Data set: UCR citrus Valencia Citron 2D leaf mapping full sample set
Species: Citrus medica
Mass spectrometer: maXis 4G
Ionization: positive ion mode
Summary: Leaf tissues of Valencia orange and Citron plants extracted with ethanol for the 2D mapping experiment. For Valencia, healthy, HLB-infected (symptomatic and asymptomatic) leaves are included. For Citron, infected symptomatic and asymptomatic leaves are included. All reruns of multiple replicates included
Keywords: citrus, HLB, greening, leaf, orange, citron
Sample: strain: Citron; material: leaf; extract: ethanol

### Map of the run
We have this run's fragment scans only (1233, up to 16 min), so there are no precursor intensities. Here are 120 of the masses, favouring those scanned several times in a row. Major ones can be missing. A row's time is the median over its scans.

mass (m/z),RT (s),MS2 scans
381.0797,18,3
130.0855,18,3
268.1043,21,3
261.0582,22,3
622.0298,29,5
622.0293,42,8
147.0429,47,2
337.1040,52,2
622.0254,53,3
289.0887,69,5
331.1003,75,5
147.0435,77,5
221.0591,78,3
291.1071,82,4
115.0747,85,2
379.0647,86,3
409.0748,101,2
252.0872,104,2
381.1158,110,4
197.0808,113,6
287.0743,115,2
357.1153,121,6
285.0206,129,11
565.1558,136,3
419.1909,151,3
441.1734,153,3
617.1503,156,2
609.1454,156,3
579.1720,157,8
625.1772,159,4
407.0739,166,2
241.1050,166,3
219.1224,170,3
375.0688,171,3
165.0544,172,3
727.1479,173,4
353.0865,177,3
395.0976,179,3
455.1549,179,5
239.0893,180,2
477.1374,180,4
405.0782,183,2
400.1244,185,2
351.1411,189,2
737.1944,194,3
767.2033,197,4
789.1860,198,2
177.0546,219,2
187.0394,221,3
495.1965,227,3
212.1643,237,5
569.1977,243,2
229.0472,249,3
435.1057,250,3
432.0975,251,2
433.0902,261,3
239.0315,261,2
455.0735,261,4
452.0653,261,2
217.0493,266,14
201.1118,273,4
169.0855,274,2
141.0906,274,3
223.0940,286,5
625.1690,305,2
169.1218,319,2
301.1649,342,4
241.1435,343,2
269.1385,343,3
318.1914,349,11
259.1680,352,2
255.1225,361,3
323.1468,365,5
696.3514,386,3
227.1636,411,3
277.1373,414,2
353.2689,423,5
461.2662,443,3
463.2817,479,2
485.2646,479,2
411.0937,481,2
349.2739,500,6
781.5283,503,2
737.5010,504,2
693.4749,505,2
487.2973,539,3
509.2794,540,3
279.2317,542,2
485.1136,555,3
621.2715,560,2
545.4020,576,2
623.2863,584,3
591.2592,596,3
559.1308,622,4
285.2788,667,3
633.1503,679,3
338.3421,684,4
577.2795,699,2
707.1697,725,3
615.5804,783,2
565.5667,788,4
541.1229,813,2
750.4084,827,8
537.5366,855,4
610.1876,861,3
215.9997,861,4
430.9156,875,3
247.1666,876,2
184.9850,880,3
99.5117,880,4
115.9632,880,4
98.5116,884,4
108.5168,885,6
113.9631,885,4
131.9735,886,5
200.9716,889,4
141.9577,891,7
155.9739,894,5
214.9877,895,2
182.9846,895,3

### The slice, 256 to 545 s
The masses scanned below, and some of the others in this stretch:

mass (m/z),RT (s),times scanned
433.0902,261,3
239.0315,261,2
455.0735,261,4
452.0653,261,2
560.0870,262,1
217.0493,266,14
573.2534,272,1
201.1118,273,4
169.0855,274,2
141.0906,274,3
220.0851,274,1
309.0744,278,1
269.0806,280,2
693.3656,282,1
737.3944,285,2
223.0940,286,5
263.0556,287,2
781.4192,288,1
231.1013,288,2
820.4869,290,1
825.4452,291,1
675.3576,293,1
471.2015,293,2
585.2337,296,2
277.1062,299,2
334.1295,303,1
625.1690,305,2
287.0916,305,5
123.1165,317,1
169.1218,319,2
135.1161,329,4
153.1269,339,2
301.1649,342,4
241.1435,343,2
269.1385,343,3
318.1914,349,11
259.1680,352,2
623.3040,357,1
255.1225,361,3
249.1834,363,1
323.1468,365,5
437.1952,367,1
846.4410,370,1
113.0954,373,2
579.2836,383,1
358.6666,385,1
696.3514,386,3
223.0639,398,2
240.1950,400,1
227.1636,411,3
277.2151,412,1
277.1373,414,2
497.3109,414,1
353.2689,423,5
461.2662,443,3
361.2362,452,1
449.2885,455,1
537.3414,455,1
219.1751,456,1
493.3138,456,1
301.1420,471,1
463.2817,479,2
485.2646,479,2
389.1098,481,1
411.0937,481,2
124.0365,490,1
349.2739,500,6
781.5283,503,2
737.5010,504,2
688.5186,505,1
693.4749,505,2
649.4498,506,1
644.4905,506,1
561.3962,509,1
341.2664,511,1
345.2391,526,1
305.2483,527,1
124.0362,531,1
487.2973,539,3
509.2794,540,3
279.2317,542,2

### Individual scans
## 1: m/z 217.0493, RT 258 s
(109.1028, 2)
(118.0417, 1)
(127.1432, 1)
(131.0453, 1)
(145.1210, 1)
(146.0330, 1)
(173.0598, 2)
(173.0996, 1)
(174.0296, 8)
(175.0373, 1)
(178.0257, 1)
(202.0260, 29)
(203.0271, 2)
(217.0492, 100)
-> Bergapten, C12H8O4, [M+H]+, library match (level 2). SMILES COc1c2ccoc2cc2oc(=O)ccc12.
Peaks: 173.0598 C11H9O2+ (loss of CO2) | 217.0492 C12H9O4+ (precursor)

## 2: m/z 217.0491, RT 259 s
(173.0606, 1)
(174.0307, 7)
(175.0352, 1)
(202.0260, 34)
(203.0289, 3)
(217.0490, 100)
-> Ion formula C12H9O4+; adduct and structure open. Estimated probability 1.00. Likely class: Coumarins and derivatives.

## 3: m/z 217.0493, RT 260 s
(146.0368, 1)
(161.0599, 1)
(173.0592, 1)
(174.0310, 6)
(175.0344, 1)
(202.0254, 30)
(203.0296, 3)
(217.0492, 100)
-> C12H8O4, seen as [M+H]+. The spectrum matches Bergapten, COc1c2ccoc2cc2oc(=O)ccc12 (MSI level 2). Compound class: Coumarins and derivatives.
Peaks: 161.0599 C10H9O2+ (loss of C2O2) | 173.0592 C11H9O2+ (loss of CO2) | 217.0492 C12H9O4+ (precursor)

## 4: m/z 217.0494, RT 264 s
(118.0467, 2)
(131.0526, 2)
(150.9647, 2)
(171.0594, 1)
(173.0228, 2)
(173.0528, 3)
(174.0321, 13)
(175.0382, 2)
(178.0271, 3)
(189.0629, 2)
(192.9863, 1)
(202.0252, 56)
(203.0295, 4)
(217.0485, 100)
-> [M+H]+ of C12H8O4; a weak lead is Isobergaptene, COc1cc2occc2c2oc(=O)ccc12 or something close to it. Estimated probability 0.62. Likely class: Coumarins and derivatives. A better scan would help confirm this.

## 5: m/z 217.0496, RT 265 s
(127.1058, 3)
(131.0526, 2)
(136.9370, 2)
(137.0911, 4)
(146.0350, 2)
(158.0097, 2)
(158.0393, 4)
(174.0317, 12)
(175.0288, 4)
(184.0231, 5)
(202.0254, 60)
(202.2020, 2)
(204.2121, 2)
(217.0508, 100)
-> Likely formula C12H8O4 ([M+H]+, ion C12H9O4+). A better scan would help confirm this. Estimated probability 0.80.
Candidates for C12H8O4 [M+H]+, with the chance of each: Bergapten, COc1c2ccoc2cc2oc(=O)ccc12: 26% | Isobergaptene, COc1cc2occc2c2oc(=O)ccc12: 9% | 4-methoxyfuro[3,2-g]chromen-5-one, COc1c2ccoc2cc2occc(=O)c12: 8% | methoxsalen, COc1c2occc2cc2ccc(=O)oc12: 6% | 4-methoxyfuro[2,3-f]chromen-7-one, COc1cc2oc(=O)ccc2c2occc12: 6% | not listed: 45%

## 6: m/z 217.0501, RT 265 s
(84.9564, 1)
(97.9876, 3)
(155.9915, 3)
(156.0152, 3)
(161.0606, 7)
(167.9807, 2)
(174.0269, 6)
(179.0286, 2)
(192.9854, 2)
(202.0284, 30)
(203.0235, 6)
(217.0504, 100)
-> Ion formula C12H9O4+; adduct and structure open. A better scan would help confirm this.

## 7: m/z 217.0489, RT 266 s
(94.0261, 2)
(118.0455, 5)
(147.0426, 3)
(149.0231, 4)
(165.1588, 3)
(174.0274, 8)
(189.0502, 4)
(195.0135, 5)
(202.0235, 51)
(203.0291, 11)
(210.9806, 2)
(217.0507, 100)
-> Ion formula C12H9O4+; adduct and structure open. A better scan would help confirm this.

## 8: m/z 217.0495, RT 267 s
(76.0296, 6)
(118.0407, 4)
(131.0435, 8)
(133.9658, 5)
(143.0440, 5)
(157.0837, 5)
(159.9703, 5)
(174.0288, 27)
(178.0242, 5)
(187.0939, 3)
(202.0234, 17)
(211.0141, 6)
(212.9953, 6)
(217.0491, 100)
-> Likely formula C12H8O4 ([M+H]+, ion C12H9O4+).

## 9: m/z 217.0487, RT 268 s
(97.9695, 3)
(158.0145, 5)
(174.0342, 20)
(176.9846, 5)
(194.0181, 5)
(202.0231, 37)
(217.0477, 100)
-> Ion formula C12H9O4+; adduct and structure open. A better scan would help confirm this.

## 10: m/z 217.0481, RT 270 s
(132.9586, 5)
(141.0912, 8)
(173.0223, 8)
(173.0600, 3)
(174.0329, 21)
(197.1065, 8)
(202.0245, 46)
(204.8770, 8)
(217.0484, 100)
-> Ion formula C12H9O4+; adduct and structure open. A better scan would help confirm this. Estimated probability 0.92.
Candidates for C12H8O4 [M+H]+, with the chance of each: 4-methoxyfuro[2,3-f]chromen-7-one, COc1cc2oc(=O)ccc2c2occc12: 18% | Isobergaptene, COc1cc2occc2c2oc(=O)ccc12: 11% | Bergapten, COc1c2ccoc2cc2oc(=O)ccc12: 11% | methoxsalen, COc1c2occc2cc2ccc(=O)oc12: 7% | 4-methoxyfuro[2,3-g]chromen-6-one, COc1c2ccoc2cc2ccc(=O)oc12: 5% | not listed: 48%
Peaks: 173.0600 C11H9O2+ (loss of CO2) | 217.0484 C12H9O4+ (precursor)

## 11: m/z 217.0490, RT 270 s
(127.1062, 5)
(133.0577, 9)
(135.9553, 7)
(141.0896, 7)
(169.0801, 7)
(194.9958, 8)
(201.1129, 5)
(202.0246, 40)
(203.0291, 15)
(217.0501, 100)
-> Best ion formula, uncertain: C12H9O4+.

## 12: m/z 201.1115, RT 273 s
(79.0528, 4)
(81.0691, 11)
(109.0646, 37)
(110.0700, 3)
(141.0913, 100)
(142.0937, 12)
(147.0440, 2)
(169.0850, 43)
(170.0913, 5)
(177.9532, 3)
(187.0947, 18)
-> Likely formula C10H16O4 ([M+H]+, ion C10H17O4+). Estimated probability 0.98.
Candidates for C10H16O4 [M+H]+, with the chance of each: dimethyl cyclohexanedicarboxylate, COC(=O)C1CCC(C(=O)OC)CC1: 21% | dimethyl cyclohexane-1,1-dicarboxylate, COC(=O)C1(C(=O)OC)CCCCC1: 8% | dimethyl (1R,2R)-cyclohexane-1,2-dicarboxylate, COC(=O)C1CCCCC1C(=O)OC: 4% | dimethyl 3-methylcyclopentane-1,1-dicarboxylate, COC(=O)C1(C(=O)OC)CCC(C)C1: 4% | not listed: 63%
Peaks: 79.0528 C6H7+ | 81.0691 C6H9+ | 109.0646 C7H9O+ (loss of C3H8O3) | 141.0913 C8H13O2+ (loss of C2H4O2) | 169.0850 C9H13O3+ (loss of CH4O) | 187.0947 C9H15O4+ (loss of CH2)

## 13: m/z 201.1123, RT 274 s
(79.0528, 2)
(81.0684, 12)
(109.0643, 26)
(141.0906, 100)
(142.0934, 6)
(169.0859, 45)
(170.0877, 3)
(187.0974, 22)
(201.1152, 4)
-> Likely formula C10H16O4 ([M+H]+, ion C10H17O4+). Estimated probability 0.99.
Candidates for C10H16O4 [M+H]+, with the chance of each: dimethyl cyclohexanedicarboxylate, COC(=O)C1CCC(C(=O)OC)CC1: 21% | dimethyl cyclohexane-1,1-dicarboxylate, COC(=O)C1(C(=O)OC)CCCCC1: 8% | dimethyl (1R,2R)-cyclohexane-1,2-dicarboxylate, COC(=O)C1CCCCC1C(=O)OC: 4% | dimethyl 3-methylcyclopentane-1,1-dicarboxylate, COC(=O)C1(C(=O)OC)CCC(C)C1: 4% | not listed: 63%
Peaks: 81.0684 C6H9+ | 109.0643 C7H9O+ (loss of C3H8O3) | 141.0906 C8H13O2+ (loss of C2H4O2) | 169.0859 C9H13O3+ (loss of CH4O) | 187.0974 C9H15O4+ (loss of CH2)

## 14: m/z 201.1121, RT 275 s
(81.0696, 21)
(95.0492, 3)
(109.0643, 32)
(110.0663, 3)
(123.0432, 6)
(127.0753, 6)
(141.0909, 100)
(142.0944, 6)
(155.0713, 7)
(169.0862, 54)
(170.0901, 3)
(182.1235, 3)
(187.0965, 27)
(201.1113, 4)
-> Likely formula C10H16O4 ([M+H]+, ion C10H17O4+). Estimated probability 0.97.
Candidates for C10H16O4 [M+H]+, with the chance of each: dimethyl cyclohexanedicarboxylate, COC(=O)C1CCC(C(=O)OC)CC1: 21% | dimethyl cyclohexane-1,1-dicarboxylate, COC(=O)C1(C(=O)OC)CCCCC1: 8% | dimethyl (1R,2R)-cyclohexane-1,2-dicarboxylate, COC(=O)C1CCCCC1C(=O)OC: 4% | dimethyl 3-methylcyclopentane-1,1-dicarboxylate, COC(=O)C1(C(=O)OC)CCC(C)C1: 4% | not listed: 63%
Peaks: 81.0696 C6H9+ | 109.0643 C7H9O+ (loss of C3H8O3) | 123.0432 C7H7O2+ | 127.0753 C7H11O2+ (loss of C3H6O2) | 141.0909 C8H13O2+ (loss of C2H4O2) | 169.0862 C9H13O3+ (loss of CH4O) | 187.0965 C9H15O4+ (loss of CH2) | 201.1113 C10H17O4+ (precursor)

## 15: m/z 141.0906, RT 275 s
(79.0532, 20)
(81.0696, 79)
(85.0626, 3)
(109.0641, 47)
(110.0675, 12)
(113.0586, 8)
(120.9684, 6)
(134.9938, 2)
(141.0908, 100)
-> Ion formula C8H13O2+; adduct and structure open. Estimated probability 1.00.
Peaks: 79.0532 C6H7+ (loss of C2H6O2) | 81.0696 C6H9+ (loss of C2H4O2) | 109.0641 C7H9O+ (loss of CH4O) | 113.0586 C6H9O2+ (loss of C2H4) | 141.0908 C8H13O2+ (precursor)

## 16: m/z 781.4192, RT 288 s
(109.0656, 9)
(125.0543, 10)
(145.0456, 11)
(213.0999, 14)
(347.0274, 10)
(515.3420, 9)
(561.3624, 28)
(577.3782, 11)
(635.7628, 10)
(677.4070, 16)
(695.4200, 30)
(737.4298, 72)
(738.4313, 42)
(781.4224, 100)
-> Mass differences fit CO2 to 737.4298, C3H2O3 to 695.4200. Formula: undetermined. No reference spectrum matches.

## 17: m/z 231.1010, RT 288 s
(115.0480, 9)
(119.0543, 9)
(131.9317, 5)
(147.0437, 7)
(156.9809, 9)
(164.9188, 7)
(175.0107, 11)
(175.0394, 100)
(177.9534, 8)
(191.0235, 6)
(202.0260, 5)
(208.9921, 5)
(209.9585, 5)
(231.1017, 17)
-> Likely formula C14H14O3 ([M+H]+, ion C14H15O3+). Estimated probability 0.83. Likely class: Coumarins and derivatives.
Candidates for C14H14O3 [M+H]+, with the chance of each: Demethylsuberosin, CC(C)=CCc1cc2ccc(=O)oc2cc1O: 9% | 2,2-dimethyl-3,4-dihydropyrano[2,3-b]chromen-5-one, CC1(C)CCc2c(oc3ccccc3c2=O)O1: 6% | 7,7-dimethyl-8,9-dihydropyrano[2,3-g]chromen-2-one, CC1(C)CCc2cc3oc(=O)ccc3cc2O1: 5% | Norpterphyllin III, CC1(C)CCc2c(c3ccccc3oc2=O)O1: 4% | 2,2-dimethyl-3,4-dihydropyrano[3,2-c]isochromen-6-one, CC1(C)CCc2oc(=O)c3ccccc3c2O1: 4% | not listed: 72%
Peaks: 147.0437 C9H7O2+ (loss of C5H8O) | 175.0394 C10H7O3+ (loss of C4H8) | 231.1017 C14H15O3+ (precursor)

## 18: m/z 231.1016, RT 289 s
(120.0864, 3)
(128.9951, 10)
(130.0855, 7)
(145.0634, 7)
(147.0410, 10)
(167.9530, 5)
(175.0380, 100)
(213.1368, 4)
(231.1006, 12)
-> Likely formula C14H14O3 ([M+H]+, ion C14H15O3+). Estimated probability 0.95. Likely class: Coumarins and derivatives.
Candidates for C14H14O3 [M+H]+, with the chance of each: Demethylsuberosin, CC(C)=CCc1cc2ccc(=O)oc2cc1O: 30% | 2,2-dimethyl-3,4-dihydropyrano[2,3-b]chromen-5-one, CC1(C)CCc2c(oc3ccccc3c2=O)O1: 4% | Norpterphyllin III, CC1(C)CCc2c(c3ccccc3oc2=O)O1: 4% | not listed: 62%
Peaks: 145.0634 C10H9O+ (loss of C4H6O2) | 175.0380 C10H7O3+ (loss of C4H8) | 231.1006 C14H15O3+ (precursor)

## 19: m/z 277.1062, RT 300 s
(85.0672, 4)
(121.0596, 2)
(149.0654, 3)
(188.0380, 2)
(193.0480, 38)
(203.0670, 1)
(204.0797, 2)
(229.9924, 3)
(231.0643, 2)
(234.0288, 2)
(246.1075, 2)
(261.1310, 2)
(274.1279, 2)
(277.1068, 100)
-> Likely formula C15H16O5 ([M+H]+, ion C15H17O5+). Estimated probability 0.92. Likely class: Coumarins and derivatives.
Candidates for C15H16O5 [M+H]+, with the chance of each: 7-[(3,3-dimethyloxiran-2-yl)methoxy]-6-methoxychromen-2-one, COc1cc2ccc(=O)oc2cc1OCC1OC1(C)C: 14% | COc1ccc2ccc(=O)oc2c1OCC1OC1(C)C: 5% | COc1cc2oc(=O)ccc2cc1OCC1OC1(C)C (in silico): 3% | not listed: 78%
Peaks: 193.0480 C10H9O4+ (loss of C5H8O) | 231.0643 C13H11O4+ (loss of C2H6O) | 277.1068 C15H17O5+ (precursor)

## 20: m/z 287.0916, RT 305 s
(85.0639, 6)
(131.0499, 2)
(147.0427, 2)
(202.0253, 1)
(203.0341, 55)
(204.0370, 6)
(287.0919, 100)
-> Putatively Oxypeucedanin (C16H14O5, [M+H]+): CC1(C)OC1COc1c2ccoc2cc2oc(=O)ccc12.
Peaks: 131.0499 C9H7O+ | 147.0427 C9H7O2+ | 203.0341 C11H7O4+ (loss of C5H8O) | 287.0919 C16H15O5+ (precursor)

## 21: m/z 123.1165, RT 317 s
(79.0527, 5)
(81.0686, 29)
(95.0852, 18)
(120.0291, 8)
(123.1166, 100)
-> Ion formula C9H15+; adduct and structure open. Estimated probability 1.00.
Peaks: 79.0527 C6H7+ (loss of C3H8) | 81.0686 C6H9+ (loss of C3H6) | 95.0852 C7H11+ (loss of C2H4) | 123.1166 C9H15+ (precursor)

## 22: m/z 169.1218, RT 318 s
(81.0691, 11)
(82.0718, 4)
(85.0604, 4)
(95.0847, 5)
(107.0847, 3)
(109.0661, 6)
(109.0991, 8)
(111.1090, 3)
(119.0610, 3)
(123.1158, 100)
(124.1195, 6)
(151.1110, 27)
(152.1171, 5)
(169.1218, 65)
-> Likely formula C10H16O2 ([M+H]+, ion C10H17O2+). Estimated probability 0.98.
Candidates for C10H16O2 [M+H]+, with the chance of each: Geranic acid, CC(C)=CCCC(C)=CC(=O)O: 38% | CC1COC(=O)C2C(C)CCC12: 11% | Chrysanthemic acid, CC(C)=CC1C(C(=O)O)C1(C)C: 8% | 2-tert-butyl-4-methyl-2,3-dihydropyran-6-one, CC1=CC(=O)OC(C(C)(C)C)C1: 4% | 6,6-dimethyl-3-propan-2-ylideneoxan-2-one, CC(C)=C1CCC(C)(C)OC1=O: 3% | not listed: 36%
Peaks: 81.0691 C6H9+ (loss of C4H8O2) | 95.0847 C7H11+ (loss of C3H6O2) | 123.1158 C9H15+ (loss of CH2O2) | 151.1110 C10H15O+ (loss of H2O) | 169.1218 C10H17O2+ (precursor)

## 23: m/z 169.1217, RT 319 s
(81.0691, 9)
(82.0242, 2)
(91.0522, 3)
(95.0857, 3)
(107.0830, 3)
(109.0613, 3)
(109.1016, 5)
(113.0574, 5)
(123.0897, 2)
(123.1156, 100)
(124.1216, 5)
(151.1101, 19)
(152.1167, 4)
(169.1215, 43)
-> Likely formula C10H16O2 ([M+H]+, ion C10H17O2+). Estimated probability 0.98.
Candidates for C10H16O2 [M+H]+, with the chance of each: Geranic acid, CC(C)=CCCC(C)=CC(=O)O: 38% | CC1COC(=O)C2C(C)CCC12: 11% | Chrysanthemic acid, CC(C)=CC1C(C(=O)O)C1(C)C: 8% | 2-tert-butyl-4-methyl-2,3-dihydropyran-6-one, CC1=CC(=O)OC(C(C)(C)C)C1: 4% | 6,6-dimethyl-3-propan-2-ylideneoxan-2-one, CC(C)=C1CCC(C)(C)OC1=O: 3% | not listed: 36%
Peaks: 81.0691 C6H9+ (loss of C4H8O2) | 109.1016 C8H13+ (loss of C2H4O2) | 123.1156 C9H15+ (loss of CH2O2) | 151.1101 C10H15O+ (loss of H2O) | 169.1215 C10H17O2+ (precursor)

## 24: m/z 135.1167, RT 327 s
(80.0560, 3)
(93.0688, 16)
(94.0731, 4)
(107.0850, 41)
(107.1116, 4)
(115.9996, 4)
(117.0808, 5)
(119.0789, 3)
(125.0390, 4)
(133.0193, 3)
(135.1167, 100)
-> Ion formula C10H15+; adduct and structure open. Estimated probability 0.99.
Peaks: 93.0688 C7H9+ (loss of C3H6) | 107.0850 C8H11+ (loss of C2H4) | 135.1167 C10H15+ (precursor)

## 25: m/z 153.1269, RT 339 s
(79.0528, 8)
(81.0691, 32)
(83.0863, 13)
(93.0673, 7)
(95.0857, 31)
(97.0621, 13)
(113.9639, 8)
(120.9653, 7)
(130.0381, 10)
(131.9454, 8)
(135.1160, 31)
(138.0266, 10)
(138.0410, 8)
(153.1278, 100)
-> Ion formula C10H17O+; adduct and structure open. Estimated probability 1.00.
Candidates for C10H16O [M+H]+, with the chance of each: Perillyl alcohol, C=C(C)C1CC=C(CO)CC1: 12% | dihydrocarvone, C=C(C)C1CCC(C)C(=O)C1: 11% | Pinanone, CC1C(=O)CC2CC1C2(C)C: 7% | not listed: 70%
Peaks: 79.0528 C6H7+ (loss of C4H10O) | 81.0691 C6H9+ (loss of C4H8O) | 83.0863 C6H11+ (loss of C4H6O) | 95.0857 C7H11+ (loss of C3H6O) | 135.1160 C10H15+ (loss of H2O) | 153.1278 C10H17O+ (precursor)

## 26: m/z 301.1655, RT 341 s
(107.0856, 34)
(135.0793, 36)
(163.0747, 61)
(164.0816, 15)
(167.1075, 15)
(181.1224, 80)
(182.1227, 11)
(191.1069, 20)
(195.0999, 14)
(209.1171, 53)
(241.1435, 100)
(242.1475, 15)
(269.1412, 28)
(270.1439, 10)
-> Likely formula C15H24O6 ([M+H]+, ion C15H25O6+). Estimated probability 0.97.
Peaks: 107.0856 C8H11+ | 135.0793 C9H11O+ | 163.0747 C10H11O2+ | 167.1075 C10H15O2+ | 181.1224 C11H17O2+ | 191.1069 C12H15O2+ | 195.0999 C11H15O3+ | 209.1171 C12H17O3+ (loss of C3H8O3) | 241.1435 C13H21O4+ (loss of C2H4O2)

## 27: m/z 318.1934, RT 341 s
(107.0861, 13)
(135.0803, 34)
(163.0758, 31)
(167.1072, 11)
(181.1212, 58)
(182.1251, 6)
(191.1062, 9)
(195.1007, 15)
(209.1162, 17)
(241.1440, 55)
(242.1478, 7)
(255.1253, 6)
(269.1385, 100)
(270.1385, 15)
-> Likely formula C15H24O6 ([M+NH4]+, ion C15H28NO6+). Estimated probability 0.95.
Peaks: 107.0861 C8H11+ | 135.0803 C9H11O+ | 163.0758 C10H11O2+ | 167.1072 C10H15O2+ | 181.1212 C11H17O2+ | 191.1062 C12H15O2+ | 209.1162 C12H17O3+ | 241.1440 C13H21O4+ (loss of C2H7NO2) | 269.1385 C14H21O5+

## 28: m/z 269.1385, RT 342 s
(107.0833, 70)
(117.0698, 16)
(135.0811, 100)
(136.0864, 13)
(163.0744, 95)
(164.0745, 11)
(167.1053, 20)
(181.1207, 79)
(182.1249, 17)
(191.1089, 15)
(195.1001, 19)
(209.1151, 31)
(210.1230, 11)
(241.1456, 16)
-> Ion formula C14H21O5+; adduct and structure open. Estimated probability 1.00.
Peaks: 117.0698 C9H9+ | 135.0811 C9H11O+ | 163.0744 C10H11O2+ | 167.1053 C10H15O2+ | 181.1207 C11H17O2+ (loss of C3H4O3) | 195.1001 C11H15O3+ (loss of C3H6O2) | 209.1151 C12H17O3+ (loss of C2H4O2)

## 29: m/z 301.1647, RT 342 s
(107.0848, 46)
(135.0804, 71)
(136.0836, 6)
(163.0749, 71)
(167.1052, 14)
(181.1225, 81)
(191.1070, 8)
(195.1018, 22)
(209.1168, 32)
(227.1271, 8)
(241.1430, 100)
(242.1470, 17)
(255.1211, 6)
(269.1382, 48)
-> Likely formula C15H24O6 ([M+H]+, ion C15H25O6+). Estimated probability 0.97.
Peaks: 107.0848 C8H11+ | 135.0804 C9H11O+ | 163.0749 C10H11O2+ | 167.1052 C10H15O2+ | 181.1225 C11H17O2+ | 191.1070 C12H15O2+ | 195.1018 C11H15O3+ | 209.1168 C12H17O3+ (loss of C3H8O3) | 227.1271 C12H19O4+ (loss of C3H6O2) | 241.1430 C13H21O4+ (loss of C2H4O2) | 255.1211 C13H19O5+ (loss of C2H6O) | 269.1382 C14H21O5+ (loss of CH4O)

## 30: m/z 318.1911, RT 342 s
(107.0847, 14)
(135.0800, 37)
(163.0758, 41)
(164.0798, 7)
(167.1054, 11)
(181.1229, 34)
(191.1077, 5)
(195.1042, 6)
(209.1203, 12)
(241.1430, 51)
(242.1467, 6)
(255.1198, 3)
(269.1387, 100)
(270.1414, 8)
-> Likely formula C15H24O6 ([M+NH4]+, ion C15H28NO6+). Estimated probability 0.96.
Peaks: 107.0847 C8H11+ | 135.0800 C9H11O+ | 163.0758 C10H11O2+ | 167.1054 C10H15O2+ | 181.1229 C11H17O2+ | 191.1077 C12H15O2+ | 241.1430 C13H21O4+ (loss of C2H7NO2) | 269.1387 C14H21O5+

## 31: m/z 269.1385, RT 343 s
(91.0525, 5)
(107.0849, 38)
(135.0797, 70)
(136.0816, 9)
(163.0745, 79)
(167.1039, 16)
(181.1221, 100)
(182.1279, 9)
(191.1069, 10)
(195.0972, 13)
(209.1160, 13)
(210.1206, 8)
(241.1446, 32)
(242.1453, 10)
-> Ion formula C14H21O5+; adduct and structure open. Estimated probability 1.00.
Peaks: 107.0849 C8H11+ | 135.0797 C9H11O+ | 163.0745 C10H11O2+ | 181.1221 C11H17O2+ (loss of C3H4O3) | 191.1069 C12H15O2+ (loss of C2H6O3) | 209.1160 C12H17O3+ (loss of C2H4O2) | 241.1446 C13H21O4+ (loss of CO)

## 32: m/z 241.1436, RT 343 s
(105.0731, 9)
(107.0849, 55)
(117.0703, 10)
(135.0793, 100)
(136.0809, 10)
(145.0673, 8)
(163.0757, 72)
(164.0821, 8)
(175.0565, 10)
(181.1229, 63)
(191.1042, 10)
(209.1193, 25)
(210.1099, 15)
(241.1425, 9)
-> Likely formula C13H20O4 ([M+H]+, ion C13H21O4+). Estimated probability 0.92.
Peaks: 107.0849 C8H11+ | 117.0703 C9H9+ | 135.0793 C9H11O+ | 163.0757 C10H11O2+ | 181.1229 C11H17O2+ (loss of C2H4O2) | 241.1425 C13H21O4+ (precursor)

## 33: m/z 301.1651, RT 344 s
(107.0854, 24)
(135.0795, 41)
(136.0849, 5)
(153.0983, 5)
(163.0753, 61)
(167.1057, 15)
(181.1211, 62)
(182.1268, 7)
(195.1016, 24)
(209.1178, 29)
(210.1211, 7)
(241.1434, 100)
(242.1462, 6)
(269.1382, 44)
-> Likely formula C15H24O6 ([M+H]+, ion C15H25O6+). Estimated probability 0.96.
Peaks: 107.0854 C8H11+ | 135.0795 C9H11O+ | 163.0753 C10H11O2+ | 167.1057 C10H15O2+ | 181.1211 C11H17O2+ | 195.1016 C11H15O3+ | 209.1178 C12H17O3+ (loss of C3H8O3) | 241.1434 C13H21O4+ (loss of C2H4O2) | 269.1382 C14H21O5+ (loss of CH4O)

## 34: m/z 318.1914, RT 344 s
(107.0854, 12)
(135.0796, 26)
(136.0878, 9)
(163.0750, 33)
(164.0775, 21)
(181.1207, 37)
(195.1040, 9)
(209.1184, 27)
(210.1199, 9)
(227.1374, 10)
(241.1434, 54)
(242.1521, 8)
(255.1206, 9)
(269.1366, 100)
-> Likely formula C15H24O6 ([M+NH4]+, ion C15H28NO6+). Estimated probability 0.93.
Peaks: 107.0854 C8H11+ | 135.0796 C9H11O+ | 163.0750 C10H11O2+ | 181.1207 C11H17O2+ | 209.1184 C12H17O3+ | 241.1434 C13H21O4+ (loss of C2H7NO2) | 255.1206 C13H19O5+ | 269.1366 C14H21O5+

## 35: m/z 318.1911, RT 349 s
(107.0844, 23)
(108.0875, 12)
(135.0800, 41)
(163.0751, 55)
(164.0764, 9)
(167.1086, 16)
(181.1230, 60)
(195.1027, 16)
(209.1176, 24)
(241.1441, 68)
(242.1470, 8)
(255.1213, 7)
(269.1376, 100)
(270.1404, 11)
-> Likely formula C15H24O6 ([M+NH4]+, ion C15H28NO6+). Estimated probability 0.94.
Peaks: 107.0844 C8H11+ | 135.0800 C9H11O+ | 163.0751 C10H11O2+ | 181.1230 C11H17O2+ | 209.1176 C12H17O3+ | 241.1441 C13H21O4+ (loss of C2H7NO2) | 255.1213 C13H19O5+ | 269.1376 C14H21O5+

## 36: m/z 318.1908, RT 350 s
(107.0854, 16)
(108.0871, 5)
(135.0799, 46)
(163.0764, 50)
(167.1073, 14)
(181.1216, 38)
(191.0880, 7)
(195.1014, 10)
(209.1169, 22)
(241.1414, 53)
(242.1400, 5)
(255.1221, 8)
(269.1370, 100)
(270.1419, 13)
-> Likely formula C15H24O6 ([M+NH4]+, ion C15H28NO6+). Estimated probability 0.94.
Peaks: 107.0854 C8H11+ | 135.0799 C9H11O+ | 167.1073 C10H15O2+ | 181.1216 C11H17O2+ | 209.1169 C12H17O3+ | 241.1414 C13H21O4+ (loss of C2H7NO2) | 242.1400 C12H20NO4+ (loss of C3H8O2) | 255.1221 C13H19O5+ | 269.1370 C14H21O5+

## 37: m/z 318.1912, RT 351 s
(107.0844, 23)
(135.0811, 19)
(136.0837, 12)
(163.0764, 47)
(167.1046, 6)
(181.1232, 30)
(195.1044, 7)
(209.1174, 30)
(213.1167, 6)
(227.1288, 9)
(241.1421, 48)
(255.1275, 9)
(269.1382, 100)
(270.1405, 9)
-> Likely formula C15H24O6 ([M+NH4]+, ion C15H28NO6+). Estimated probability 0.94.
Peaks: 107.0844 C8H11+ | 135.0811 C9H11O+ | 181.1232 C11H17O2+ | 209.1174 C12H17O3+ | 227.1288 C12H19O4+ (loss of C3H9NO2) | 241.1421 C13H21O4+ (loss of C2H7NO2) | 269.1382 C14H21O5+

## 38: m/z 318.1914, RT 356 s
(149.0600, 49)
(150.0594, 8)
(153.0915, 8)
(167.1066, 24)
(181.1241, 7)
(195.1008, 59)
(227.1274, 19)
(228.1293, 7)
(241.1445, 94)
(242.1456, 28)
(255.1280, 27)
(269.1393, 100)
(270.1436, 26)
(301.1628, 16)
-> Likely formula C15H24O6 ([M+NH4]+, ion C15H28NO6+). Estimated probability 0.96.
Peaks: 149.0600 C9H9O2+ | 153.0915 C9H13O2+ | 167.1066 C10H15O2+ | 227.1274 C12H19O4+ (loss of C3H9NO2) | 241.1445 C13H21O4+ (loss of C2H7NO2) | 269.1393 C14H21O5+ | 301.1628 C15H25O6+ (loss of NH3)

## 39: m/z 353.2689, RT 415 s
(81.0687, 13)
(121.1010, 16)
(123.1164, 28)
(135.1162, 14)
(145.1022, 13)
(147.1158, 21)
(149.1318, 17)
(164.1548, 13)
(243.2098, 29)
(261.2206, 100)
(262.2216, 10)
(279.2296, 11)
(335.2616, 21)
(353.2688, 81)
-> Ion formula C21H37O4+; adduct and structure open. Estimated probability 1.00.
Peaks: 81.0687 C6H9+ | 121.1010 C9H13+ | 123.1164 C9H15+ | 135.1162 C10H15+ | 147.1158 C11H15+ | 149.1318 C11H17+ | 243.2098 C18H27+ | 261.2206 C18H29O+ (loss of C3H8O3) | 279.2296 C18H31O2+ (loss of C3H6O2) | 353.2688 C21H37O4+ (precursor)

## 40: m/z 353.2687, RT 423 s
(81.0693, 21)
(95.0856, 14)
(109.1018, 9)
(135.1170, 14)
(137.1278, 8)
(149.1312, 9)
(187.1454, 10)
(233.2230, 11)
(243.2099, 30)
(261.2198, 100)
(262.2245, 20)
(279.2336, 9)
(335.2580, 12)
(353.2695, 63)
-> Ion formula C21H37O4+; adduct and structure open. Estimated probability 1.00. Likely class: Fatty Acyls.
Peaks: 81.0693 C6H9+ | 95.0856 C7H11+ | 109.1018 C8H13+ | 135.1170 C10H15+ | 149.1312 C11H17+ | 243.2099 C18H27+ | 261.2198 C18H29O+ (loss of C3H8O3) | 335.2580 C21H35O3+ (loss of H2O) | 353.2695 C21H37O4+ (precursor)

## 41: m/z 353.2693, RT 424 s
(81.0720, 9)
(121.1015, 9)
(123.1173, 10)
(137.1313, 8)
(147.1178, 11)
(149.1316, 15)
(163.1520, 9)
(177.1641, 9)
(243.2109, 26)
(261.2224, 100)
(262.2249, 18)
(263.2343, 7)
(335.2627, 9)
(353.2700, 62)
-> [M+H]+ of C21H36O4. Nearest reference: MG 18:3; the fit is partial.
Peaks: 121.1015 C9H13+ | 123.1173 C9H15+ | 137.1313 C10H17+ | 147.1178 C11H15+ | 149.1316 C11H17+ | 177.1641 C13H21+ | 243.2109 C18H27+ | 261.2224 C18H29O+ (loss of C3H8O3) | 353.2700 C21H37O4+ (precursor)

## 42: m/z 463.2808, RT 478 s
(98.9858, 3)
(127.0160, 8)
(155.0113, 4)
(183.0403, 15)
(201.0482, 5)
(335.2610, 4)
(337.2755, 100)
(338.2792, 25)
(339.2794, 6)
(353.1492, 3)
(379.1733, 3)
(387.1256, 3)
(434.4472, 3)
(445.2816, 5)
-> Likely formula C23H43O7P ([M+H]+, ion C23H44O7P+). Estimated probability 0.93. Likely class: Glycerophospholipids.
Candidates for C23H43O7P [M+H]+, with the chance of each: CCCCCC=CCC=CCCCCCCCC(=O)OCC(O)COP(=O)(O)OCC: 50% | CCCCCC=CCC=CCCCCCCCC(=O)OCC(O)COP(=O)(OC)OC (in silico): 4% | CCCCCC=CCC=CCCCCCCCC(=O)OC(CO)COP(=O)(O)OCC (in silico): 3% | not listed: 43%
Peaks: 127.0160 C2H8O4P+ | 183.0403 C5H12O5P+ | 337.2755 C21H37O3+

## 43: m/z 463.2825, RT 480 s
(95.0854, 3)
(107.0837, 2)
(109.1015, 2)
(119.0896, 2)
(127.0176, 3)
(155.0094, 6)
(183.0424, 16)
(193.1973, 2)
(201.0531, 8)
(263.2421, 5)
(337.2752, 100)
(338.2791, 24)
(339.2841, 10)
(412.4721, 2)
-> Likely formula C23H43O7P ([M+H]+, ion C23H44O7P+). Estimated probability 0.94.
Candidates for C23H43O7P [M+H]+, with the chance of each: CCCCCC=CCC=CCCCCCCCC(=O)OCC(O)COP(=O)(O)OCC: 50% | CCCCCC=CCC=CCCCCCCCC(=O)OCC(O)COP(=O)(OC)OC (in silico): 4% | CCCCCC=CCC=CCCCCCCCC(=O)OC(CO)COP(=O)(O)OCC (in silico): 3% | not listed: 43%
Peaks: 155.0094 C3H8O5P+ | 337.2752 C21H37O3+

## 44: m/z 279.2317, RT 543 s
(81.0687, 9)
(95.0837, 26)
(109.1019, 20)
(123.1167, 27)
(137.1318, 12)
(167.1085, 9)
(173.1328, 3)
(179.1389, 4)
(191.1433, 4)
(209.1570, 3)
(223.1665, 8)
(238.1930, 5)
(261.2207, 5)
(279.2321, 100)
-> Ion formula C18H31O2+; adduct and structure open. Estimated probability 1.00.
Peaks: 81.0687 C6H9+ | 109.1019 C8H13+ | 123.1167 C9H15+ | 137.1318 C10H17+ | 191.1433 C13H19O+ (loss of C5H12O) | 261.2207 C18H29O+ (loss of H2O) | 279.2321 C18H31O2+ (precursor)

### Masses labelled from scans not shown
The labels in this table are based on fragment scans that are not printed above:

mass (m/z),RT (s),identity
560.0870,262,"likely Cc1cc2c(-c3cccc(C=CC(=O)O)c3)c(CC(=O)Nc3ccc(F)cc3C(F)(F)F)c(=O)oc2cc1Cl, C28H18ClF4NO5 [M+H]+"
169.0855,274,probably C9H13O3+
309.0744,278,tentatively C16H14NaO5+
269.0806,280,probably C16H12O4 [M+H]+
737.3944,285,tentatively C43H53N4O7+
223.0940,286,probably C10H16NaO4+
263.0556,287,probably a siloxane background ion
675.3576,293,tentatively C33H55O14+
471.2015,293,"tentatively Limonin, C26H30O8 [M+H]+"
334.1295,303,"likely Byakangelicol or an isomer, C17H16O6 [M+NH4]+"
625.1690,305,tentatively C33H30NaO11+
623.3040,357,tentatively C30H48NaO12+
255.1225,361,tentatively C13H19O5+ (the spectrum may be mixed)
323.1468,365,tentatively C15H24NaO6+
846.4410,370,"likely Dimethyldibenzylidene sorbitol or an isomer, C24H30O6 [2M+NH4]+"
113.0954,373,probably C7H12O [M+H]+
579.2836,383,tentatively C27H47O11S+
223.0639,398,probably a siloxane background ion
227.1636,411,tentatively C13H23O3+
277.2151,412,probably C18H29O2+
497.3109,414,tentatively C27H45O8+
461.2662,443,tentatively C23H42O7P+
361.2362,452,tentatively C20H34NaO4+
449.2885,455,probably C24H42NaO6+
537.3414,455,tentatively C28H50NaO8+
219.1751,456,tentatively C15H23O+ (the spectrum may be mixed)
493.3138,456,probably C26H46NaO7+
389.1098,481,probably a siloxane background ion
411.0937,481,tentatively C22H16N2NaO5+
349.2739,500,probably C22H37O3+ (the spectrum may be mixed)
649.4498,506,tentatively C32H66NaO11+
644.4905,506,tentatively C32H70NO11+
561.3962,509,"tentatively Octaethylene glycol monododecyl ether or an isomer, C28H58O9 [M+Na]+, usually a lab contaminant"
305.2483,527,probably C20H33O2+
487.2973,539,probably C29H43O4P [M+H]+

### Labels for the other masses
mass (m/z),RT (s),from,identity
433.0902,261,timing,probably [2M+H]+ of the molecule that gives 217.0493 (putatively Bergapten)
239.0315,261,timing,probably [M+Na]+ of the molecule that gives 217.0493 (putatively Bergapten)
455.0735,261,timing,probably [2M+Na]+ of the molecule that gives 217.0493 (putatively Bergapten)
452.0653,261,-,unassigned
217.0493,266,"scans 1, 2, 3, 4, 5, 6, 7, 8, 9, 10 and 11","putatively Bergapten, C12H8O4 [M+H]+"
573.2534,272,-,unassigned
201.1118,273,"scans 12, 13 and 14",probably C10H16O4 [M+H]+
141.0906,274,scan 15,C8H13O2+
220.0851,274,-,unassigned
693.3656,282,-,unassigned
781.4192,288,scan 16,unassigned
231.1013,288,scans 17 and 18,probably C14H14O3 [M+H]+
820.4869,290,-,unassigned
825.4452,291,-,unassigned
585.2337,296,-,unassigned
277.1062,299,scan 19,probably C15H16O5 [M+H]+
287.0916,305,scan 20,"putatively Oxypeucedanin, C16H14O5 [M+H]+"
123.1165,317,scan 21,C9H15+
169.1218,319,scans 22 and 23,probably C10H16O2 [M+H]+
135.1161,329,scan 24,C10H15+
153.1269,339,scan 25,C10H17O+
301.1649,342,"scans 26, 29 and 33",probably C15H24O6 [M+H]+
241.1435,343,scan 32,probably C13H20O4 [M+H]+
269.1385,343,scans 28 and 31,C14H21O5+
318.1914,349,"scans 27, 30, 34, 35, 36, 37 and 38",probably C15H24O6 [M+NH4]+
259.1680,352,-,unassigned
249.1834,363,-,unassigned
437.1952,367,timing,probably [M+Na]+ of the molecule that gives 846.4410 (likely Dimethyldibenzylidene sorbitol or an isomer)
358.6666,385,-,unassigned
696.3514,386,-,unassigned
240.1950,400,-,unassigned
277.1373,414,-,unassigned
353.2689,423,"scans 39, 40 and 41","tentatively MG 18:3 or an isomer, C21H36O4 [M+H]+"
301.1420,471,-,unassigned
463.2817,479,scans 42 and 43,probably C23H43O7P [M+H]+
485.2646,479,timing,probably [M+Na]+ of the molecule that gives 463.2817 (C23H43O7P)
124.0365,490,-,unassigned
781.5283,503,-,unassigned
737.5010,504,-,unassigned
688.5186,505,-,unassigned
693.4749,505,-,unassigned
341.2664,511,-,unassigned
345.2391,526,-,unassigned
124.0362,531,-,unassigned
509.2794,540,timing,probably [M+Na]+ of the molecule that gives 487.2973 (C29H43O4P)
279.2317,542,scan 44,C18H31O2+

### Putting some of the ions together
- At 266 s, 4 masses probably come from one molecule, putatively Bergapten (C12H8O4): 217.0493 [M+H]+, 239.0315 [M+Na]+, 433.0902 [2M+H]+ and 455.0735 [2M+Na]+.
- At 370 s, 2 masses probably come from one molecule, likely Dimethyldibenzylidene sorbitol or an isomer (C24H30O6): 846.4410 [2M+NH4]+ and 437.1952 [M+Na]+.
- At 479 s, 2 masses probably come from one molecule, C23H43O7P: 463.2817 [M+H]+ and 485.2646 [M+Na]+.
- At 539 s, 2 masses probably come from one molecule, C29H43O4P: 487.2973 [M+H]+ and 509.2794 [M+Na]+.